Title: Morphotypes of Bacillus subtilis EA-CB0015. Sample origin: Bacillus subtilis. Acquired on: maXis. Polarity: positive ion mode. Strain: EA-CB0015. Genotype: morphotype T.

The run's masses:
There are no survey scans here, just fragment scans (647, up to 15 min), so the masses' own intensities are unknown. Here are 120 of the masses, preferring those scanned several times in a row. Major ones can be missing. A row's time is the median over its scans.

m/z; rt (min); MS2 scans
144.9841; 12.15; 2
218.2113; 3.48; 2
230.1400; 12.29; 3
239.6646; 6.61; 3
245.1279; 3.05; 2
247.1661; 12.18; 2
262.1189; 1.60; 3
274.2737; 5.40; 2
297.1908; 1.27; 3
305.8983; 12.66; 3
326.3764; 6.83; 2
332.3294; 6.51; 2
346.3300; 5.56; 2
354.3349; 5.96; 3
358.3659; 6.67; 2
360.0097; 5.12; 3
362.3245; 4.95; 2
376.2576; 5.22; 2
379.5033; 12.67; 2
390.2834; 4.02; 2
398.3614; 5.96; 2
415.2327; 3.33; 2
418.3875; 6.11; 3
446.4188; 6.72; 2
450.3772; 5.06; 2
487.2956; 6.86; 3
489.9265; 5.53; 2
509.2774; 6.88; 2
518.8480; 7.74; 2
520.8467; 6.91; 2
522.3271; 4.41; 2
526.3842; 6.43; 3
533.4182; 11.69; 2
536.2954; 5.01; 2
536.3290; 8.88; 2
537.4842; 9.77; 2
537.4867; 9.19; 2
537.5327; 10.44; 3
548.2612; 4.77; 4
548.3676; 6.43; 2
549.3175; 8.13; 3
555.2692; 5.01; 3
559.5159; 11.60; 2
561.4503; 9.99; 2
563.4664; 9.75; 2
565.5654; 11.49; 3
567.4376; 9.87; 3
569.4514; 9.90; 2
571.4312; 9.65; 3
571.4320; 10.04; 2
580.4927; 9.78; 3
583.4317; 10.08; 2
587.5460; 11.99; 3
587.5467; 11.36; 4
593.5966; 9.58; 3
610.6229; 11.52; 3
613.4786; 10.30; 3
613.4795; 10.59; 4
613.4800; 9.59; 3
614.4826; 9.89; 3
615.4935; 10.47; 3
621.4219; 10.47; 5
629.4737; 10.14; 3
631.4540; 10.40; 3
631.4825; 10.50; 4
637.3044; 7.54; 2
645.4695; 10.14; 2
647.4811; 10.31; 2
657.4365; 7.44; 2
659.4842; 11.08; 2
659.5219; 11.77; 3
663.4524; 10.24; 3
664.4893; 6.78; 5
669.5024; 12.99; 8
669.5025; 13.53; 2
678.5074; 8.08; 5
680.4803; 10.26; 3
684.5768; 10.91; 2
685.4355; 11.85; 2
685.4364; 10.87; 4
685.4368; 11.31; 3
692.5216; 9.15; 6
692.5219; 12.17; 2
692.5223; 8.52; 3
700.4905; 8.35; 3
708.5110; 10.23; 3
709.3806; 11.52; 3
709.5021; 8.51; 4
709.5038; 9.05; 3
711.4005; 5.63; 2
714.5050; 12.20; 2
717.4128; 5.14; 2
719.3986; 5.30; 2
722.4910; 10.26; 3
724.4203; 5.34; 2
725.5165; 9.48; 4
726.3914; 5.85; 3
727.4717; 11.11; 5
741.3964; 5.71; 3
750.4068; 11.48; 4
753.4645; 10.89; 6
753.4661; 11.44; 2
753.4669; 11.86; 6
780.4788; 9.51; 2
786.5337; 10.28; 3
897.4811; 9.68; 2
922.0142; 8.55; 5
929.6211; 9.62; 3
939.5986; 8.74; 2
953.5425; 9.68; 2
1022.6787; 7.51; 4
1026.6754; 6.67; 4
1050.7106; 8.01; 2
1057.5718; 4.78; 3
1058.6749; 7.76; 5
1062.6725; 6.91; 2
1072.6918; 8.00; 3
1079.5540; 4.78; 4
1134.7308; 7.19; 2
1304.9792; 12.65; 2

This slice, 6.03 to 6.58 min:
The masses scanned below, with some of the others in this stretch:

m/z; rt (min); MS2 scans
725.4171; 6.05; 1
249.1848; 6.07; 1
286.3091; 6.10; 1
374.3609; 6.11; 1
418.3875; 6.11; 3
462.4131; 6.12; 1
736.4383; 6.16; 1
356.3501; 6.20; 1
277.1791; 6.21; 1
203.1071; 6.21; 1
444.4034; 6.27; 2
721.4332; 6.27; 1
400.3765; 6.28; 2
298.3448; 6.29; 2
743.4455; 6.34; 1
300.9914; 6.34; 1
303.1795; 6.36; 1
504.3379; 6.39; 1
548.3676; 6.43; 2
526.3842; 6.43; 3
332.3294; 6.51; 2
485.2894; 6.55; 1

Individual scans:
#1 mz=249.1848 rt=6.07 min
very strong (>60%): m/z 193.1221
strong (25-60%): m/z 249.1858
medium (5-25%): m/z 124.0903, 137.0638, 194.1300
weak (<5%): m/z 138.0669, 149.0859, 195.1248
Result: Tentatively 3',5'-Bis(tert-butyl)-4'-hydroxyacetophenone, CC(=O)c1cc(C(C)(C)C)c(O)c(C(C)(C)C)c1 (C16H24O2, [M+H]+). This scan alone may not settle the call.
Ranked candidates for C16H24O2 [M+H]+:
0.62 3',5'-Bis(tert-butyl)-4'-hydroxyacetophenone, CC(=O)c1cc(C(C)(C)C)c(O)c(C(C)(C)C)c1
0.38 none of these
Assigned peaks:
193.1221 C12H17O2+ (C4H8 lost)
249.1858 precursor

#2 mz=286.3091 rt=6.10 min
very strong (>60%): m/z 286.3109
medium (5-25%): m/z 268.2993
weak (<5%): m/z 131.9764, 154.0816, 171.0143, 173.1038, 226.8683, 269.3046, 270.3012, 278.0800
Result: The ion is C18H40NO+. This scan alone may not settle the call.

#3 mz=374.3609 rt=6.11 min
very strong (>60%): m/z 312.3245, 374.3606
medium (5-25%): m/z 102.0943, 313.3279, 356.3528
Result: [M+H]+ of C22H47NO3; probably 2-[hexadecyl-[2-(2-hydroxyethoxy)ethyl]amino]ethanol, CCCCCCCCCCCCCCCCN(CCO)CCOCCO or a near isomer.
Assigned peaks:
312.3245 C20H42NO+ (C2H6O2 lost)
356.3528 C22H46NO2+ (H2O lost)
374.3606 precursor

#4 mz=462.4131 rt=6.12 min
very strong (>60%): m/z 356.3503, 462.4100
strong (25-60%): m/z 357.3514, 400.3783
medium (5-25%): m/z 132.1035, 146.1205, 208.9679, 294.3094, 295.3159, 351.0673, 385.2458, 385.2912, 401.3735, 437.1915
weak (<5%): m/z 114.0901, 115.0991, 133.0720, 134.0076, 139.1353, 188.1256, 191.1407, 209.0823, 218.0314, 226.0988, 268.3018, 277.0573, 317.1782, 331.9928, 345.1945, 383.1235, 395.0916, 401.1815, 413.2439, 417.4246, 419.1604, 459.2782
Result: Small ions: 132.1035 C6H14NO2+. Ranked ion formulas (unconfirmed): C26H56NO5+, score 0.18.

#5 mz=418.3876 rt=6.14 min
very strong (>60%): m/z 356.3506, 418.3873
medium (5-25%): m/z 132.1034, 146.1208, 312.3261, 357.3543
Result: Tentatively CCCCCCCCCCCCCCCCN(CCOCCO)CCOCCO or a related isomer (C24H51NO4, [M+H]+).
Assigned peaks:
132.1034 C6H14NO2+
312.3261 C20H42NO+ (C4H10O3 lost)
356.3506 C22H46NO2+ (C2H6O2 lost)
418.3873 precursor

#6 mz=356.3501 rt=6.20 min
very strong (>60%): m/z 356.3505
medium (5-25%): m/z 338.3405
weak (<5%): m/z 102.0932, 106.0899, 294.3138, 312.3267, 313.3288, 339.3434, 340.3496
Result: Tentatively n-oleyldiethanolamine, CCCCCCCCC=CCCCCCCCCN(CCO)CCO or a related isomer (C22H45NO2, [M+H]+).
Assigned peaks:
294.3138 C20H40N+ (C2H6O2 lost)
312.3267 C20H42NO+ (C2H4O lost)
338.3405 C22H44NO+ (H2O lost)
356.3505 precursor

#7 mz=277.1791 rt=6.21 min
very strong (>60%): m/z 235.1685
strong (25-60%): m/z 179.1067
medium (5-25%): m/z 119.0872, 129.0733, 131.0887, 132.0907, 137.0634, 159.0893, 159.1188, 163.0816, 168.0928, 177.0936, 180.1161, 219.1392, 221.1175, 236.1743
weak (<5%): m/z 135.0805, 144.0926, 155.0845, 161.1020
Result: C17H25O3+; most likely C17H24O3 as [M+H]+. No structure assigned.
Assigned peaks:
119.0872 C9H11+ (C8H14O3 lost)
135.0805 C9H11O+ (C8H14O2 lost)
179.1067 C11H15O2+ (C6H10O lost)
219.1392 C14H19O2+ (C3H6O lost)
221.1175 C13H17O3+ (C4H8 lost)
235.1685 C15H23O2+ (C2H2O lost)

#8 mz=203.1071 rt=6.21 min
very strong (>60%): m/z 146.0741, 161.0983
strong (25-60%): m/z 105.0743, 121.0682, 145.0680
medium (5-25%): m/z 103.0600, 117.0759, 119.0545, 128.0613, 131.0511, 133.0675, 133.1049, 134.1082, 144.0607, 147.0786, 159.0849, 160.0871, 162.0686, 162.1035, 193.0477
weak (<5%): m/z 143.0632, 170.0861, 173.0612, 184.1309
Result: The ion is C13H15O2+. This scan alone may not settle the call. Much of the strong signal is not assigned to this ion.

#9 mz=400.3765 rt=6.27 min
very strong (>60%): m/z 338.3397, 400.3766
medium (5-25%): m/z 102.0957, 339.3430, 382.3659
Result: [M+H]+ of C24H49NO3; probably CCCCCCCCC=CCCCCCCCCN(CCO)CCOCCO or a near isomer.
Assigned peaks:
338.3397 C22H44NO+ (C2H6O2 lost)
382.3659 C24H48NO2+ (H2O lost)
400.3766 precursor

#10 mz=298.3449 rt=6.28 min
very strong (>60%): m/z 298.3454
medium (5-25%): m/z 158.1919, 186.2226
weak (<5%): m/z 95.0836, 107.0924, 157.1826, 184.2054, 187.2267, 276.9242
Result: Tentative composition C20H44N+. This scan alone may not settle the call.
Assigned peaks:
158.1919 C10H24N+ (C10H20 lost)
184.2054 C12H26N+ (C8H18 lost)
186.2226 C12H28N+ (C8H16 lost)
298.3454 precursor

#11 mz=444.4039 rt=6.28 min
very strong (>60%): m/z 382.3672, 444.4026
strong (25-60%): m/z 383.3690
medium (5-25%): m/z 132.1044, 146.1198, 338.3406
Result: Tentatively CCCCCCCCC=CCCCCCCCCN(CCOCCO)CCOCCO or a related isomer (C26H53NO4, [M+H]+).
Assigned peaks:
338.3406 C22H44NO+ (C4H10O3 lost)
382.3672 C24H48NO2+ (C2H6O2 lost)
444.4026 precursor

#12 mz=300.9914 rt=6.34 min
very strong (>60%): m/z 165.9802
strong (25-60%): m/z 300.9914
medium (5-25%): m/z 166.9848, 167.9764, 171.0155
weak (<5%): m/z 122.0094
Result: The ion is C14H9N2S3+. This scan alone may not settle the call. Much of the strong signal is not assigned to this ion.

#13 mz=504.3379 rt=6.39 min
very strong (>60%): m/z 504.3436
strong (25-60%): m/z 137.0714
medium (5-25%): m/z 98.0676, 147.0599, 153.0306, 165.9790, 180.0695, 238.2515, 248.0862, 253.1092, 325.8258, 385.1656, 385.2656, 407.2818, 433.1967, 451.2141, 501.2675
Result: Tentative composition C26H47N3NaO5+. This ion alone may not settle the call.
Assigned peaks:
137.0714 C7H9N2O+
238.2515 C16H32N+
253.1092 C13H17O5+
407.2818 C24H39O5+ (C2H8N3Na lost)
504.3436 precursor

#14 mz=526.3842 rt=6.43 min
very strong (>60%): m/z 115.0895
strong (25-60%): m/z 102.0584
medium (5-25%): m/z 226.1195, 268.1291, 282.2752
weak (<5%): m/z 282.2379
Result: C28H52N3O6+; most likely C28H51N3O6 as [M+H]+. No structure assigned. Much of the strong signal is not assigned to this ion.

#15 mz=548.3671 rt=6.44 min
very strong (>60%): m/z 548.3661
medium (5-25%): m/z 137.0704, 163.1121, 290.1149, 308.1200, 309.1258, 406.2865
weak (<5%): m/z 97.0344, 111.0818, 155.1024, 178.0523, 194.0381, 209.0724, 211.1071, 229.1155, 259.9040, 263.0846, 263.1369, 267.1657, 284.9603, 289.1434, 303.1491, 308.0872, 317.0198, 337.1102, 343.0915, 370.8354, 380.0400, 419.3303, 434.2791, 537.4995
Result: Appears at about the same time as scan 14, and together they fit one molecule, C28H51N3O6, as [M+H]+ there and [M+Na]+ here. So this ion is probably C28H51N3NaO6+.
Assigned peaks:
111.0818 C7H11O+
137.0704 C7H9N2O+
163.1121 C11H15O+
209.0724 C13H9N2O+
229.1155 C8H18N2NaO4+
263.1369 C12H20N2NaO3+
308.0872 C11H15N3NaO6+
308.1200 C12H19N3NaO5+
406.2865 C26H36N3O+
419.3303 C25H43N2O3+ (C3H8NNaO3 lost)
548.3661 precursor

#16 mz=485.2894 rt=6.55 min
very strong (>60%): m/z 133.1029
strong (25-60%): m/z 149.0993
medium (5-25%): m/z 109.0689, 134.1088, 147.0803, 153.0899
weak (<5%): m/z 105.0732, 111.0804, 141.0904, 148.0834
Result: [M+H]+ of C29H40O6, probably CCCc1ccc(C2OC(C(O)CO)C3OC(c4ccc(CCC)cc4)OC(CCC)C3O2)cc1. This scan alone may not settle the call.
Ranked candidates for C29H40O6 [M+H]+:
0.73 CCCc1ccc(C2OC(C(O)CO)C3OC(c4ccc(CCC)cc4)OC(CCC)C3O2)cc1
0.27 none of these
Assigned peaks:
111.0804 C7H11O+
133.1029 C10H13+
141.0904 C8H13O2+
147.0803 C10H11O+

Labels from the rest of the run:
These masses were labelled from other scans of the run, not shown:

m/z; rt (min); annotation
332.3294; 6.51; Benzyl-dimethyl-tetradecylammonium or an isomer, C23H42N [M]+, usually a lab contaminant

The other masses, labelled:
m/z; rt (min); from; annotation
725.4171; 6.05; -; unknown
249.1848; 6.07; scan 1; tentatively 3',5'-Bis(tert-butyl)-4'-hydroxyacetophenone, C16H24O2 [M+H]+, usually a lab contaminant
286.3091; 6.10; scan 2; probably C18H40NO+
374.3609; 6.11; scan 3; likely 2-[hexadecyl-[2-(2-hydroxyethoxy)ethyl]amino]ethanol or an isomer, C22H47NO3 [M+H]+, usually a lab contaminant
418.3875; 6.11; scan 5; tentatively CCCCCCCCCCCCCCCCN(CCOCCO)CCOCCO or an isomer, C24H51NO4 [M+H]+, usually a lab contaminant
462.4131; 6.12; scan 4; unknown
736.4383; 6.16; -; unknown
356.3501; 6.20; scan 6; tentatively n-oleyldiethanolamine or an isomer, C22H45NO2 [M+H]+, usually a lab contaminant
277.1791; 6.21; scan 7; probably C17H24O3 [M+H]+
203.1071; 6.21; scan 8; probably C13H15O2+ (the spectrum may be mixed)
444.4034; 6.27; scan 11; tentatively CCCCCCCCC=CCCCCCCCCN(CCOCCO)CCOCCO or an isomer, C26H53NO4 [M+H]+, usually a lab contaminant
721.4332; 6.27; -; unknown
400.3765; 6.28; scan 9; likely CCCCCCCCC=CCCCCCCCCN(CCO)CCOCCO or an isomer, C24H49NO3 [M+H]+, usually a lab contaminant
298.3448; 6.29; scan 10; tentatively C20H44N+
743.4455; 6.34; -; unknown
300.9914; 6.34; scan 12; probably C14H9N2S3+ (the spectrum may be mixed)
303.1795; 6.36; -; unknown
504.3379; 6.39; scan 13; tentatively C26H47N3NaO5+
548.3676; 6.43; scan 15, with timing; probably [M+Na]+ of the molecule that gives 526.3842 (C28H51N3O6)
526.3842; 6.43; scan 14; probably C28H51N3O6 [M+H]+ (the spectrum may be mixed)
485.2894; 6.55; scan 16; likely CCCc1ccc(C2OC(C(O)CO)C3OC(c4ccc(CCC)cc4)OC(CCC)C3O2)cc1, C29H40O6 [M+H]+

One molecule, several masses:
- At 6.43 min, 2 masses probably come from one molecule, C28H51N3O6: 526.3842 [M+H]+ and 548.3676 [M+Na]+.